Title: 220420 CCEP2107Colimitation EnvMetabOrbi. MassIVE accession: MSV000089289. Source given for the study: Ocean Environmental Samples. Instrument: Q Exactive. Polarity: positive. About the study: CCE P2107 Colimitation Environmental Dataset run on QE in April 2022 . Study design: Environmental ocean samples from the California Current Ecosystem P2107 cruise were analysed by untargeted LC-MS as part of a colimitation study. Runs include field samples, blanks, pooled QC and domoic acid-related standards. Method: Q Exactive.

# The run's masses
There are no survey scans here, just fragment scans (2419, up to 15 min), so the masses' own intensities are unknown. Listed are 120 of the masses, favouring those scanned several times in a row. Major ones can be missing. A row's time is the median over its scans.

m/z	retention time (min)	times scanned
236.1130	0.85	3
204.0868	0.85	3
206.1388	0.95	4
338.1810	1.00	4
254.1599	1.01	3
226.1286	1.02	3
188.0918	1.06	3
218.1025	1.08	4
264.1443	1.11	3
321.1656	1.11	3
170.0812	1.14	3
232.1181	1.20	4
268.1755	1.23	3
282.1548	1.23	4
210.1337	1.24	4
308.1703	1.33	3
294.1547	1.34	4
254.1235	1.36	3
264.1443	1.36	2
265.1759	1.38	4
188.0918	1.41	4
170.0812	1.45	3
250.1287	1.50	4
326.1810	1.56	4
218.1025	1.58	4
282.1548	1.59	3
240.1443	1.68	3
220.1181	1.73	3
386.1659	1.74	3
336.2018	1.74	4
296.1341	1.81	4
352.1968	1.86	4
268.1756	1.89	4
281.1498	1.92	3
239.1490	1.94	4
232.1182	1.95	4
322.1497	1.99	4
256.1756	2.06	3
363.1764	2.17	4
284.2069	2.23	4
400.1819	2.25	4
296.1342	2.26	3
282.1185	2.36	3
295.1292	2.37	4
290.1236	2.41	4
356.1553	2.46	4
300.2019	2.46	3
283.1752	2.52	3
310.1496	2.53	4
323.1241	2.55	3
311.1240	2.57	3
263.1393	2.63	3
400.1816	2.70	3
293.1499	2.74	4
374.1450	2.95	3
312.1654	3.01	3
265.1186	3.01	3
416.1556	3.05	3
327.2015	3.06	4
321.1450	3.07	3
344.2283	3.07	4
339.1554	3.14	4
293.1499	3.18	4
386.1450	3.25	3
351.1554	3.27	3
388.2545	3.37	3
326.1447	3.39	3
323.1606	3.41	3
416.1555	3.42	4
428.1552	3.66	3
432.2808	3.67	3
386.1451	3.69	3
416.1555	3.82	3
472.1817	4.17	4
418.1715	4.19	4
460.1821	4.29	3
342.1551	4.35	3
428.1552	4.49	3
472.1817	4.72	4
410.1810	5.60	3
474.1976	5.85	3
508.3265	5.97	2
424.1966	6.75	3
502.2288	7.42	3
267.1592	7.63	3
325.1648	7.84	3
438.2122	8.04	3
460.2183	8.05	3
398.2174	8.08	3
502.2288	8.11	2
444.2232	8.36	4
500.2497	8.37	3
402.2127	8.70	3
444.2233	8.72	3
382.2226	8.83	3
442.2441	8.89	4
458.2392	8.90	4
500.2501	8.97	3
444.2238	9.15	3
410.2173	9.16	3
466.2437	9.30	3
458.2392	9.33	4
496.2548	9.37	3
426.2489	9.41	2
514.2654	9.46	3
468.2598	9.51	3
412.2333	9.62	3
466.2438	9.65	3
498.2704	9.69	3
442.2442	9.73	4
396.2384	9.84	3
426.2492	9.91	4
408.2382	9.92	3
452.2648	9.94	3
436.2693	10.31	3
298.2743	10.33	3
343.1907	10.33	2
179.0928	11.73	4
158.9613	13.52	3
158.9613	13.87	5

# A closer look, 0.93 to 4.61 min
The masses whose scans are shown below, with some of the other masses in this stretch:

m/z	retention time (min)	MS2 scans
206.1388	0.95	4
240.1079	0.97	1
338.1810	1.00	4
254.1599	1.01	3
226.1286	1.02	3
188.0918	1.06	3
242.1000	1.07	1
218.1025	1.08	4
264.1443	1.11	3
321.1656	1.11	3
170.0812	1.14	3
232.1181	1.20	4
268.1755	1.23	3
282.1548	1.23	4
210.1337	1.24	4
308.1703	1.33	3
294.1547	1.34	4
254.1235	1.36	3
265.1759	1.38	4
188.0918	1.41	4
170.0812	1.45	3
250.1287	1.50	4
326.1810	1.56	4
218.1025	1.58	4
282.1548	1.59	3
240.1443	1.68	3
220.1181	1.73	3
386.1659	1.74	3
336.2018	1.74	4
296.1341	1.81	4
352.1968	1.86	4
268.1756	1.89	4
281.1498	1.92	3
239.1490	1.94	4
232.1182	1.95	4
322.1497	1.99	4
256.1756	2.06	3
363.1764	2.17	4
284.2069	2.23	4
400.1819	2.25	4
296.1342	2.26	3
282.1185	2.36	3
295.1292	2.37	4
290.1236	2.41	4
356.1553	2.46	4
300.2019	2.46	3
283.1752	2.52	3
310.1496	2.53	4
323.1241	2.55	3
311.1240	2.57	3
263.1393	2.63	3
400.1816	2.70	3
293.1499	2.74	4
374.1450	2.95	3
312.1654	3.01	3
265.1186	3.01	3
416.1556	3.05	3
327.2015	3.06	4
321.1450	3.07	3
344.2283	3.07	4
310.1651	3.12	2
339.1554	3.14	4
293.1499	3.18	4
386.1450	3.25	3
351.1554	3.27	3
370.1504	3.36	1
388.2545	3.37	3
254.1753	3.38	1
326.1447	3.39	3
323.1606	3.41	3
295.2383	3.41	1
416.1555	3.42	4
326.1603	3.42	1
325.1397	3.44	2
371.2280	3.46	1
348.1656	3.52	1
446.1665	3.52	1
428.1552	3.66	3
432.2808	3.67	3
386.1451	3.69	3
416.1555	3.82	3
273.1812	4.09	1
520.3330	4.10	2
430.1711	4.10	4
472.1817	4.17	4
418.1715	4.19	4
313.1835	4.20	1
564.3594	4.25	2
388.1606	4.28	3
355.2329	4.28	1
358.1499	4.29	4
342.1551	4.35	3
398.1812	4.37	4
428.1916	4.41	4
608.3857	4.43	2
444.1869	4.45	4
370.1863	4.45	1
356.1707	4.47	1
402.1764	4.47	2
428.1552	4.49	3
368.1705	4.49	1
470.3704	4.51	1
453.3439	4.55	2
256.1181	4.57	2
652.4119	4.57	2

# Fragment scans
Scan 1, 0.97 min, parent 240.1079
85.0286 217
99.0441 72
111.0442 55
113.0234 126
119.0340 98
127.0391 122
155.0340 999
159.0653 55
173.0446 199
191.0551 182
Ion C8H18NO7+, likely [M+NH4]+ of C8H14O7; structure open. Confidence 0.99.
Assigned peaks:
85.0286 C4H5O2+
99.0441 C5H7O2+
111.0442 C6H7O2+
113.0234 C5H5O3+
119.0340 C4H7O4+
127.0391 C6H7O3+
155.0340 C7H7O4+
159.0653 C7H11O4+
173.0446 C7H9O5+
191.0551 C7H11O6+

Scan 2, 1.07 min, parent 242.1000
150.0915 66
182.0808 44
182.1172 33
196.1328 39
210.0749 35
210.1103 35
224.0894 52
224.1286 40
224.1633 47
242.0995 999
Ion C9H17NNaO5+, likely [M+Na]+ of C9H17NO5; structure open. Confidence 0.93. Class: Organooxygen compounds. This ion alone may not settle the call.
Assigned peaks:
150.0915 C9H12NO+
182.0808 C9H12NO3+
210.0749 C8H13NNaO4+
224.0894 C9H15NNaO4+
242.0995 C9H17NNaO5+ precursor

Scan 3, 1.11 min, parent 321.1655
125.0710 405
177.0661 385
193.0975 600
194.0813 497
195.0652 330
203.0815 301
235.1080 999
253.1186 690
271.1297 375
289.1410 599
Ion C13H25N2O7+, likely [M+H]+ of C13H24N2O7; structure open. Confidence 0.91.
Assigned peaks:
125.0710 C6H9N2O+
193.0975 C10H13N2O2+
194.0813 C10H12NO3+
195.0652 C10H11O4+
203.0815 C11H11N2O2+
235.1080 C12H15N2O3+
253.1186 C12H17N2O4+
271.1297 C12H19N2O5+

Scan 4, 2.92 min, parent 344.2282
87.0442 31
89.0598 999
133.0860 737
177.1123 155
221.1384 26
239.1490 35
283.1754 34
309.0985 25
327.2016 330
Best structure, with high confidence: heptaethylene glycol, OCCOCCOCCOCCOCCOCCOCCO (C14H30O8, [M+NH4]+). Confidence 0.96.
Possible structures for C14H30O8 [M+NH4]+ (probability):
96% heptaethylene glycol, OCCOCCOCCOCCOCCOCCOCCO
4% other
Assigned peaks:
89.0598 C4H9O2+ from *CCOCCO
133.0860 C6H13O3+ from *CCOCCOCCO
177.1123 C8H17O4+ from *CCOCCOCCOCCO
327.2016 C14H31O8+

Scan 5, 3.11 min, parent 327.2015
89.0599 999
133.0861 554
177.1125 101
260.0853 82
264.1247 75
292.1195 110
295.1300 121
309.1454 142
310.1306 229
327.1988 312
Comes out with scan 4, and the two masses fit one molecule, C14H30O8, as [M+NH4]+ there and [M+H]+ here. Tentatively heptaethylene glycol, OCCOCCOCCOCCOCCOCCOCCO (C14H30O8, [M+H]+). This scan alone may not settle the call. Confidence 0.58.
Possible structures for C14H30O8 [M+H]+ (probability):
58% heptaethylene glycol, OCCOCCOCCOCCOCCOCCOCCO
42% other
Assigned peaks:
89.0599 C4H9O2+
133.0861 C6H13O3+
177.1125 C8H17O4+
327.1988 C14H31O8+ precursor

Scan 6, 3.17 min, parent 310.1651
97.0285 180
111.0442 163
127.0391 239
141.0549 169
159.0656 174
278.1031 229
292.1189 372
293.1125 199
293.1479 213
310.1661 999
Ion formula C16H24NO5+; adduct and structure open. This scan alone may not settle the call. Confidence 0.97.
Assigned peaks:
97.0285 C5H5O2+
111.0442 C6H7O2+
127.0391 C6H7O3+
141.0549 C7H9O3+
159.0656 C7H11O4+
310.1661 C16H24NO5+ precursor

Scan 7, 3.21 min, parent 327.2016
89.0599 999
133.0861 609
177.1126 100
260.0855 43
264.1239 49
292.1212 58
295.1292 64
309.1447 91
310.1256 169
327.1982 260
This mass peaks at the same time as that of scan 4, and together they fit one molecule, C14H30O8, as [M+NH4]+ there and [M+H]+ here. Tentatively heptaethylene glycol, OCCOCCOCCOCCOCCOCCOCCO or a related isomer (C14H30O8, [M+H]+). Confidence 0.67.
Possible structures for C14H30O8 [M+H]+ (probability):
13% heptaethylene glycol, OCCOCCOCCOCCOCCOCCOCCO
87% other
Assigned peaks:
89.0599 C4H9O2+
133.0861 C6H13O3+
177.1126 C8H17O4+
327.1982 C14H31O8+ precursor

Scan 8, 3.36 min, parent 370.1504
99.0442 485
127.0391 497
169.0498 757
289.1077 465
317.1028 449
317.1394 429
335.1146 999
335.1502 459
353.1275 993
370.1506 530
Ion formula C17H24NO8+; adduct and structure open. Confidence 0.97.
Assigned peaks:
99.0442 C5H7O2+
127.0391 C6H7O3+
169.0498 C8H9O4+
289.1077 C16H17O5+
317.1028 C17H17O6+
370.1506 C17H24NO8+ precursor

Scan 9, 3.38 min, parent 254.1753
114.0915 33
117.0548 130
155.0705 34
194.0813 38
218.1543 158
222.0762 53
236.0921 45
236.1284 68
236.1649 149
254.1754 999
Ion C14H24NO3+, likely [M+H]+ of C14H23NO3; structure open. Confidence 0.81.
Assigned peaks:
114.0915 C6H12NO+
117.0548 C5H9O3+
155.0705 C8H11O3+
218.1543 C14H20NO+
236.1649 C14H22NO2+
254.1754 C14H24NO3+ precursor

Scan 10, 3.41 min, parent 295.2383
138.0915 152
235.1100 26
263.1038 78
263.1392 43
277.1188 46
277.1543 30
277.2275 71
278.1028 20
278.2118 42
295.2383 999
Ion formula probably C17H31N2O2+. Confidence 0.88.
Assigned peaks:
138.0915 C8H12NO+
277.2275 C17H29N2O+
278.2118 C17H28NO2+
295.2383 C17H31N2O2+ precursor

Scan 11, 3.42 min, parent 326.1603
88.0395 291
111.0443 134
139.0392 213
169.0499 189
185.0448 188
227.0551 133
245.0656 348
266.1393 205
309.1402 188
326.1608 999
Ion formula probably C16H24NO6+. Confidence 0.88.
Assigned peaks:
88.0395 C3H6NO2+
111.0443 C6H7O2+
139.0392 C7H7O3+
169.0499 C8H9O4+
185.0448 C8H9O5+
227.0551 C10H11O6+
266.1393 C14H20NO4+
326.1608 C16H24NO6+ precursor

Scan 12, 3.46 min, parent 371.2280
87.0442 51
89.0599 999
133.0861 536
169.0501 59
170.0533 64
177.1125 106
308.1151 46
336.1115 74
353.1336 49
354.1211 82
Tentatively Octaethylene glycol, OCCOCCOCCOCCOCCOCCOCCOCCO (C16H34O9, [M+H]+). Confidence 0.64.
Possible structures for C16H34O9 [M+H]+ (probability):
64% Octaethylene glycol, OCCOCCOCCOCCOCCOCCOCCOCCO
36% other
Assigned peaks:
87.0442 C4H7O2+
89.0599 C4H9O2+
133.0861 C6H13O3+
169.0501 C8H9O4+
177.1125 C8H17O4+

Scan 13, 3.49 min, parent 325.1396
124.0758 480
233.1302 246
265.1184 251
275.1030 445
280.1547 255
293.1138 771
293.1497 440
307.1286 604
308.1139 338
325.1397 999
Ion formula C15H21N2O6+; adduct and structure open. This scan alone may not settle the call. Confidence 0.91.
Assigned peaks:
124.0758 C7H10NO+
265.1184 C13H17N2O4+
275.1030 C14H15N2O4+
293.1138 C14H17N2O5+
307.1286 C15H19N2O5+
308.1139 C15H18NO6+
325.1397 C15H21N2O6+ precursor

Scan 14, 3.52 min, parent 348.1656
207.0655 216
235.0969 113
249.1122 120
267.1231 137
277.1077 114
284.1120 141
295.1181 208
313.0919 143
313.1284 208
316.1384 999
Ion formula probably C15H26NO8+.

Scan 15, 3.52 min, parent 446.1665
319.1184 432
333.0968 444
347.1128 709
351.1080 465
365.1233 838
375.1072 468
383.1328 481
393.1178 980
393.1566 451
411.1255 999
Ion formula probably C19H28NO11+. Confidence 0.69.
Assigned peaks:
319.1184 C17H19O6+
333.0968 C17H17O7+
347.1128 C18H19O7+
351.1080 C17H19O8+
365.1233 C18H21O8+
375.1072 C19H19O8+
393.1178 C19H21O9+

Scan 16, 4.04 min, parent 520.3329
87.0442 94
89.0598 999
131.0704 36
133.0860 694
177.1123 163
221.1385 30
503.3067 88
Putatively undecaethylene glycol (C22H46O12, [M+NH4]+): O(CCOCCOCCO)CCOCCOCCOCCOCCOCCOCCOCCO.
Assigned peaks:
87.0442 C4H7O2+
89.0598 C4H9O2+ from *CCOCCO
131.0704 C6H11O3+
133.0860 C6H13O3+ from *CCOCCOCCO
177.1123 C8H17O4+ from *CCOCCOCCOCCO
221.1385 C10H21O5+ from *CCOCCOCCOCCOCCO
503.3067 C22H47O12+

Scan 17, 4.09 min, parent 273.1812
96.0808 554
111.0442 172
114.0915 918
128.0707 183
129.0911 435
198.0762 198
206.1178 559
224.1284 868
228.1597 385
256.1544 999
Ion C13H25N2O4+, likely [M+H]+ of C13H24N2O4; structure open. Confidence 0.93. Class: Fatty Acyls.
Possible structures for C13H24N2O4 [M+H]+ (probability):
19% COC(=O)CCCCCNC(=O)CCCCC(N)=O (in silico)
81% other
Assigned peaks:
96.0808 C6H10N+
111.0442 C6H7O2+
114.0915 C6H12NO+
128.0707 C6H10NO2+
129.0911 C7H13O2+
206.1178 C12H16NO2+
224.1284 C12H18NO3+
228.1597 C12H22NO3+
256.1544 C13H22NO4+

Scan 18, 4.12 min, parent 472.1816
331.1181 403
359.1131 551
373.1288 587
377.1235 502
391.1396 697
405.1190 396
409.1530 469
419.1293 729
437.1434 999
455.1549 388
Ion C21H30NO11+, likely [M+NH4]+ of C21H26O11; structure open. Confidence 0.96.
Assigned peaks:
331.1181 C18H19O6+
359.1131 C19H19O7+
373.1288 C20H21O7+
377.1235 C19H21O8+
391.1396 C20H23O8+
405.1190 C20H21O9+
437.1434 C21H25O10+
455.1549 C21H27O11+

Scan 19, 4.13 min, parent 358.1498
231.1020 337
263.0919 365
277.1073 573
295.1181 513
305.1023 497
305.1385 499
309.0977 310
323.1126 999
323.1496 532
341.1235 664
Ion C16H24NO8+, likely [M+NH4]+ of C16H20O8; structure open. Confidence 1.00.
Assigned peaks:
231.1020 C14H15O3+
263.0919 C14H15O5+
277.1073 C15H17O5+
295.1181 C15H19O6+
305.1023 C16H17O6+
309.0977 C15H17O7+
323.1126 C16H19O7+
341.1235 C16H21O8+

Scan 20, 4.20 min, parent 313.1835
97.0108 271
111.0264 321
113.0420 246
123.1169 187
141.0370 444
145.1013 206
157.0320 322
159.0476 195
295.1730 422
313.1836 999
Ion formula probably C17H29O3S+. Confidence 0.85.
Assigned peaks:
97.0108 C5H5S+
111.0264 C6H7S+
113.0420 C6H9S+
123.1169 C9H15+
141.0370 C7H9OS+
145.1013 C11H13+
157.0320 C7H9O2S+
159.0476 C7H11O2S+
295.1730 C17H27O2S+
313.1836 C17H29O3S+ precursor

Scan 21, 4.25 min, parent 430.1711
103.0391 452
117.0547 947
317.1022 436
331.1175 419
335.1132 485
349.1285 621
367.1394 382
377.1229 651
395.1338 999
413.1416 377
Ion C19H28NO10+, likely [M+NH4]+ of C19H24O10; structure open. Confidence 0.98.
Assigned peaks:
103.0391 C4H7O3+
117.0547 C5H9O3+
317.1022 C17H17O6+
331.1175 C18H19O6+
335.1132 C17H19O7+
349.1285 C18H21O7+
367.1394 C18H23O8+
377.1229 C19H21O8+
395.1338 C19H23O9+

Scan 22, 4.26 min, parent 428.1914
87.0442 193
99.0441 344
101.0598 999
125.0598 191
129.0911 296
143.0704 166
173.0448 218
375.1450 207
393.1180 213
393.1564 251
Ion C20H30NO9+, likely [M+NH4]+ of C20H26O9; structure open. Confidence 0.96.
Assigned peaks:
87.0442 C4H7O2+
99.0441 C5H7O2+
101.0598 C5H9O2+
125.0598 C7H9O2+
129.0911 C7H13O2+
143.0704 C7H11O3+
173.0448 C7H9O5+
375.1450 C20H23O7+

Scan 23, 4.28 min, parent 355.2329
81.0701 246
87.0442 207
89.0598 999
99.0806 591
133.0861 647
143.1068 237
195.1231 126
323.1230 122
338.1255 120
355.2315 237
Ion C16H35O8+, likely [M+H]+ of C16H34O8; structure open. Confidence 0.96.
Assigned peaks:
81.0701 C6H9+
87.0442 C4H7O2+
89.0598 C4H9O2+
99.0806 C6H11O+
133.0861 C6H13O3+
143.1068 C8H15O2+
195.1231 C8H19O5+
355.2315 C16H35O8+ precursor

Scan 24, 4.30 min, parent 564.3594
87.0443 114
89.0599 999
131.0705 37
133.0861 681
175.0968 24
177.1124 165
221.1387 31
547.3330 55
Neutral formula C24H50O13 ([M+NH4]+); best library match dodecaethylene glycol, SMILES C(COCCOCCOCCO)OCCOCCOCCOCCOCCOCCOCCOCCO.
Assigned peaks:
87.0443 C4H7O2+
89.0599 C4H9O2+ from *CCOCCO
131.0705 C6H11O3+
133.0861 C6H13O3+ from *CCOCCOCCO
175.0968 C8H15O4+
177.1124 C8H17O4+ from *CCOCCOCCOCCO
221.1387 C10H21O5+ from *CCOCCOCCOCCOCCO
547.3330 C24H51O13+

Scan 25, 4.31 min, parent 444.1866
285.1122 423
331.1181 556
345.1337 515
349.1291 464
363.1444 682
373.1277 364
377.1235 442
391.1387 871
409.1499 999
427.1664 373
Ion C20H30NO10+, likely [M+NH4]+ of C20H26O10; structure open. Confidence 0.96.
Assigned peaks:
285.1122 C17H17O4+
331.1181 C18H19O6+
345.1337 C19H21O6+
349.1291 C18H21O7+
363.1444 C19H23O7+
373.1277 C20H21O7+
377.1235 C19H21O8+
391.1387 C20H23O8+
409.1499 C20H25O9+

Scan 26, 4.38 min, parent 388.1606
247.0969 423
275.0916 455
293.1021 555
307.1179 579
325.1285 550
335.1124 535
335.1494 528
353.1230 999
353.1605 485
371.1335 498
Ion C17H26NO9+, likely [M+NH4]+ of C17H22O9; structure open. Confidence 0.99.
Assigned peaks:
247.0969 C14H15O4+
275.0916 C15H15O5+
293.1021 C15H17O6+
307.1179 C16H19O6+
325.1285 C16H21O7+
335.1124 C17H19O7+
353.1230 C17H21O8+
371.1335 C17H23O9+

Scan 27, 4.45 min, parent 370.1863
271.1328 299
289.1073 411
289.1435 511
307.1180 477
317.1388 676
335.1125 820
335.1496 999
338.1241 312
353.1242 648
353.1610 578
Ion formula C18H28NO7+; adduct and structure open. Confidence 1.00.
Assigned peaks:
271.1328 C17H19O3+
289.1073 C16H17O5+
289.1435 C17H21O4+
307.1180 C16H19O6+
317.1388 C18H21O5+
335.1496 C18H23O6+

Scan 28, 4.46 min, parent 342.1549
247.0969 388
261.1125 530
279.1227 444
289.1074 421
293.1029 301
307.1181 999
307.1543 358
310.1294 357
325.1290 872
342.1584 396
Ion formula C16H24NO7+; adduct and structure open. Confidence 1.00.
Assigned peaks:
247.0969 C14H15O4+
261.1125 C15H17O4+
279.1227 C15H19O5+
289.1074 C16H17O5+
293.1029 C15H17O6+
307.1181 C16H19O6+
310.1294 C15H20NO6+
325.1290 C16H21O7+
342.1584 C16H24NO7+ precursor

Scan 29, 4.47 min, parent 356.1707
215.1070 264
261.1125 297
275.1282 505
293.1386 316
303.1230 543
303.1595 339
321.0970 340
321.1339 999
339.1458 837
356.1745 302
Ion C17H26NO7+, likely [M+NH4]+ of C17H22O7; structure open. Confidence 0.95.
Assigned peaks:
215.1070 C14H15O2+
261.1125 C15H17O4+
275.1282 C16H19O4+
293.1386 C16H21O5+
303.1230 C17H19O5+
321.1339 C17H21O6+
356.1745 C17H26NO7+ precursor

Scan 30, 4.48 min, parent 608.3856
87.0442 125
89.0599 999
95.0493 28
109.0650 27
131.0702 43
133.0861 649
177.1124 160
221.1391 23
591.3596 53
Tentative: HO-PEG13-OH (C26H54O14, [M+NH4]+), OCCOCCOCCOCCOCCOCCOCCOCCOCCOCCOCCOCCOCCO, or a close isomer.
Assigned peaks:
87.0442 C4H7O2+
89.0599 C4H9O2+
133.0861 C6H13O3+
177.1124 C8H17O4+
221.1391 C10H21O5+

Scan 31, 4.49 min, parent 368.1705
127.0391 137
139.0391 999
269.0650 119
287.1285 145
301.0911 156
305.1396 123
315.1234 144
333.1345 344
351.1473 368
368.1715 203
Ion C18H26NO7+, likely [M+NH4]+ of C18H22O7; structure open. Confidence 0.95.
Assigned peaks:
127.0391 C6H7O3+
139.0391 C7H7O3+
269.0650 C12H13O7+
287.1285 C17H19O4+
305.1396 C17H21O5+
315.1234 C18H19O5+
333.1345 C18H21O6+
368.1715 C18H26NO7+ precursor

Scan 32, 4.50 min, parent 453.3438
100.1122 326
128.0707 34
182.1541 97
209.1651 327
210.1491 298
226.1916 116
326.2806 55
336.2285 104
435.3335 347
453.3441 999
Ion formula C24H45N4O4+; adduct and structure open. Confidence 1.00.
Assigned peaks:
100.1122 C6H14N+
128.0707 C6H10NO2+
182.1541 C11H20NO+
209.1651 C12H21N2O+
210.1491 C12H20NO2+
226.1916 C12H24N3O+
326.2806 C18H36N3O2+
336.2285 C18H30N3O3+
435.3335 C24H43N4O3+
453.3441 C24H45N4O4+ precursor

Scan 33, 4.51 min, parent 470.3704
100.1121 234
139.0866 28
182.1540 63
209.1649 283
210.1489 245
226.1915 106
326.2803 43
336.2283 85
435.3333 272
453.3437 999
Tentatively O=C1CCCCC(=O)NCCCCCCNC(=O)CCCCC(=O)NCCCCCCN1 (C24H44N4O4, [M+NH4]+). Confidence 0.68.
Possible structures for C24H44N4O4 [M+NH4]+ (probability):
68% O=C1CCCCC(=O)NCCCCCCNC(=O)CCCCC(=O)NCCCCCCN1
32% other
Assigned peaks:
100.1121 C6H14N+
182.1540 C11H20NO+
209.1649 C12H21N2O+
210.1489 C12H20NO2+
226.1915 C12H24N3O+
326.2803 C18H36N3O2+
435.3333 C24H43N4O3+
453.3437 C24H45N4O4+

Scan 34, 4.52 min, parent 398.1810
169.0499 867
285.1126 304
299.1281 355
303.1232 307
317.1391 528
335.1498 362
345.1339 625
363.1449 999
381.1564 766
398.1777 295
Ion C19H28NO8+, likely [M+NH4]+ of C19H24O8; structure open. Confidence 0.98.
Assigned peaks:
169.0499 C8H9O4+
285.1126 C17H17O4+
299.1281 C18H19O4+
303.1232 C17H19O5+
317.1391 C18H21O5+
335.1498 C18H23O6+
345.1339 C19H21O6+
363.1449 C19H23O7+
398.1777 C19H28NO8+ precursor

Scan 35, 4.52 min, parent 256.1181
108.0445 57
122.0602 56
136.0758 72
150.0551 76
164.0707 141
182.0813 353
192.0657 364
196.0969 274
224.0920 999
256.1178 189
Ion formula C12H18NO5+; adduct and structure open. Confidence 1.00.
Assigned peaks:
108.0445 C6H6NO+
122.0602 C7H8NO+
136.0758 C8H10NO+
150.0551 C8H8NO2+
164.0707 C9H10NO2+
182.0813 C9H12NO3+
192.0657 C10H10NO3+
196.0969 C10H14NO3+
224.0920 C11H14NO4+
256.1178 C12H18NO5+ precursor

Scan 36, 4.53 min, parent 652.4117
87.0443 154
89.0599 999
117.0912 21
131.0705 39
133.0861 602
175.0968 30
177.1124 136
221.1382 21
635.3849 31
[M+NH4]+ of C28H58O15. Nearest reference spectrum HO-PEG14-OH, OCCOCCOCCOCCOCCOCCOCCOCCOCCOCCOCCOCCOCCOCCO; the fit is partial, so an isomer is as likely.
Assigned peaks:
87.0443 C4H7O2+
89.0599 C4H9O2+
117.0912 C6H13O2+
131.0705 C6H11O3+
133.0861 C6H13O3+
175.0968 C8H15O4+
177.1124 C8H17O4+
221.1382 C10H21O5+
635.3849 C28H59O15+

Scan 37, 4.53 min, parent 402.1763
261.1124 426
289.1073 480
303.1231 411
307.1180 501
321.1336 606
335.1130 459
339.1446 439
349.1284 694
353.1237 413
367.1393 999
Ion C18H28NO9+, likely [M+NH4]+ of C18H24O9; structure open. Confidence 1.00.
Assigned peaks:
261.1124 C15H17O4+
289.1073 C16H17O5+
303.1231 C17H19O5+
307.1180 C16H19O6+
321.1336 C17H21O6+
335.1130 C17H19O7+
339.1446 C17H23O7+
349.1284 C18H21O7+
353.1237 C17H21O8+
367.1393 C18H23O8+

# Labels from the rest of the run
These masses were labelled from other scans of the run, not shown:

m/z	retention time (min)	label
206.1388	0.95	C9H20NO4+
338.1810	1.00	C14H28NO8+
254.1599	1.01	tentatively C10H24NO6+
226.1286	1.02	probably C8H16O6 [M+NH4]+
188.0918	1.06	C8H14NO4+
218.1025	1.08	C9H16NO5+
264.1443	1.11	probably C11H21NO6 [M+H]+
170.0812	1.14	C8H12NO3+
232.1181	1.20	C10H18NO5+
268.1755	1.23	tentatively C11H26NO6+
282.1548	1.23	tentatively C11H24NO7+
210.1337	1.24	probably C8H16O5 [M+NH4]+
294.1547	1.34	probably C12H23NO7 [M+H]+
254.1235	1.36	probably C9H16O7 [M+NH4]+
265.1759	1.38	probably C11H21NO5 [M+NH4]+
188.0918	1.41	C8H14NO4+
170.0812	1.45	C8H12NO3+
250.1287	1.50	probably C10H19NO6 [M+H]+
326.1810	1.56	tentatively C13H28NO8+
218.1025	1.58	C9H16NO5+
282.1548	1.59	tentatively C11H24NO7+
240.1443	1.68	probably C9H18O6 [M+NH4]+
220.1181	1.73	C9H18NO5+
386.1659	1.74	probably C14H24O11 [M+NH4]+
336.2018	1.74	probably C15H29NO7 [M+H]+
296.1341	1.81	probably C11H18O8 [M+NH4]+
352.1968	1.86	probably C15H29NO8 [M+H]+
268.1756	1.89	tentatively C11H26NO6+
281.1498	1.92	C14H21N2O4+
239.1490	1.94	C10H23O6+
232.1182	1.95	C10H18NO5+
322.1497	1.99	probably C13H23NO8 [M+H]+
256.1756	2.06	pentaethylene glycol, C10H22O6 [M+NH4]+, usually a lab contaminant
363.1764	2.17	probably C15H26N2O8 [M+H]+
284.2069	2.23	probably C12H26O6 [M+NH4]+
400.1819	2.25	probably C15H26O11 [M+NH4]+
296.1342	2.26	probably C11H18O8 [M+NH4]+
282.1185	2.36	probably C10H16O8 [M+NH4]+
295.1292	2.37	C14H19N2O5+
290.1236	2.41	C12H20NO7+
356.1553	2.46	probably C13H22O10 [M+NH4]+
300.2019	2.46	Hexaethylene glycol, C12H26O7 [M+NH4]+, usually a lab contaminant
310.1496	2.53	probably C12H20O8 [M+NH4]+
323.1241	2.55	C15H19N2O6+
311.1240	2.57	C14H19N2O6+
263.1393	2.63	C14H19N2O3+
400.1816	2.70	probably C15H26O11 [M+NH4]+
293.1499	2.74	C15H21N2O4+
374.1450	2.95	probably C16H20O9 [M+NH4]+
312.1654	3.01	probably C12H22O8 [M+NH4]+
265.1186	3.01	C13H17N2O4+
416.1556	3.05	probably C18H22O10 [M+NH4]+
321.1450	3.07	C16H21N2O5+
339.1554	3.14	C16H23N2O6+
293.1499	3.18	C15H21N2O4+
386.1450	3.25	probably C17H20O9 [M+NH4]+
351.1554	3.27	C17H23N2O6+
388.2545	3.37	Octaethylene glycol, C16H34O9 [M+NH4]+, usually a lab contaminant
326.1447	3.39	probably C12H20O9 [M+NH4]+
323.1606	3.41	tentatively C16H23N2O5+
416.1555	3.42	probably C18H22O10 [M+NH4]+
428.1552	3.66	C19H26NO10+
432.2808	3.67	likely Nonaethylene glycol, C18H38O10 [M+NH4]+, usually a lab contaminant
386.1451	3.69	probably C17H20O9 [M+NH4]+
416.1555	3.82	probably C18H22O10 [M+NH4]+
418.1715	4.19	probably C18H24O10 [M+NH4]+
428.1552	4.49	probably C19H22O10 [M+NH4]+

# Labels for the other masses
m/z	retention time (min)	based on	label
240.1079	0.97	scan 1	probably C8H14O7 [M+NH4]+
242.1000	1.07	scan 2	probably C9H17NO5 [M+Na]+
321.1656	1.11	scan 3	probably C13H24N2O7 [M+H]+
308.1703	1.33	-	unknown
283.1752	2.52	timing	probably [M+H]+ of the molecule that gives 300.2019 (Hexaethylene glycol), usually a lab contaminant
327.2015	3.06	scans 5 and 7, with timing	probably [M+H]+ of the molecule that gives 344.2283 (heptaethylene glycol), usually a lab contaminant
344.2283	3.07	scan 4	heptaethylene glycol, C14H30O8 [M+NH4]+, usually a lab contaminant
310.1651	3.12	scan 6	probably C16H24NO5+
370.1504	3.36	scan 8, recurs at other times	C17H24NO8+ (perhaps background, or a peak's tail)
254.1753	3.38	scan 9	probably C14H23NO3 [M+H]+
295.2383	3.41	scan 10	tentatively C17H31N2O2+
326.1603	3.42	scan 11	tentatively C16H24NO6+
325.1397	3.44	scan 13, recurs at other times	probably C15H21N2O6+ (perhaps background, or a peak's tail)
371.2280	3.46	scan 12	tentatively Octaethylene glycol, C16H34O9 [M+H]+, usually a lab contaminant
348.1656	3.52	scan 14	tentatively C15H26NO8+
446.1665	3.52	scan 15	tentatively C19H28NO11+
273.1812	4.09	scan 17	probably C13H24N2O4 [M+H]+
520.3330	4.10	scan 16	putatively undecaethylene glycol, C22H46O12 [M+NH4]+, usually a lab contaminant
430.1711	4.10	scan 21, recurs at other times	probably C19H24O10 [M+NH4]+ (perhaps background, or a peak's tail)
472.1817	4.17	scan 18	probably C21H26O11 [M+NH4]+
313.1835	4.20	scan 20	tentatively C17H29O3S+
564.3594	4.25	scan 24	putatively dodecaethylene glycol, C24H50O13 [M+NH4]+, usually a lab contaminant
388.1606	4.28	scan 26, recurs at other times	probably C17H22O9 [M+NH4]+ (perhaps background, or a peak's tail)
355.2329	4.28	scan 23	probably C16H34O8 [M+H]+
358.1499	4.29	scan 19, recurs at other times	probably C16H20O8 [M+NH4]+ (perhaps background, or a peak's tail)
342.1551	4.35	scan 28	C16H24NO7+
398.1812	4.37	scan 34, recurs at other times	probably C19H24O8 [M+NH4]+ (perhaps background, or a peak's tail)
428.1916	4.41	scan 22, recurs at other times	probably C20H26O9 [M+NH4]+ (perhaps background, or a peak's tail)
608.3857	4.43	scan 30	tentatively HO-PEG13-OH or an isomer, C26H54O14 [M+NH4]+, usually a lab contaminant
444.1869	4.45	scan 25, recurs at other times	probably C20H26O10 [M+NH4]+ (perhaps background, or a peak's tail)
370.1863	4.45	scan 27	C18H28NO7+
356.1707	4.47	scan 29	probably C17H22O7 [M+NH4]+
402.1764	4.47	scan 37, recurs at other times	probably C18H24O9 [M+NH4]+ (perhaps background, or a peak's tail)
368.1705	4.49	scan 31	probably C18H22O7 [M+NH4]+
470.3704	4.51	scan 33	tentatively O=C1CCCCC(=O)NCCCCCCNC(=O)CCCCC(=O)NCCCCCCN1, C24H44N4O4 [M+NH4]+, usually a lab contaminant
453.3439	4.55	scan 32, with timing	probably [M+H]+ of the molecule that gives 470.3704 (tentatively O=C1CCCCC(=O)NCCCCCCNC(=O)CCCCC(=O)NCCCCCCN1), usually a lab contaminant
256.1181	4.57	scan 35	C12H18NO5+
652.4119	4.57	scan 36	tentatively HO-PEG14-OH or an isomer, C28H58O15 [M+NH4]+, usually a lab contaminant

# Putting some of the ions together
- At 2.46 min, 2 masses probably come from one molecule, Hexaethylene glycol (C12H26O7), usually a lab contaminant: 300.2019 [M+NH4]+ and 283.1752 [M+H]+.
- At 3.07 min, 2 masses probably come from one molecule, heptaethylene glycol (C14H30O8), usually a lab contaminant: 344.2283 [M+NH4]+ and 327.2015 [M+H]+.
- At 4.51 min, 2 masses probably come from one molecule, tentatively O=C1CCCCC(=O)NCCCCCCNC(=O)CCCCC(=O)NCCCCCCN1 (C24H44N4O4), usually a lab contaminant: 470.3704 [M+NH4]+ and 453.3439 [M+H]+.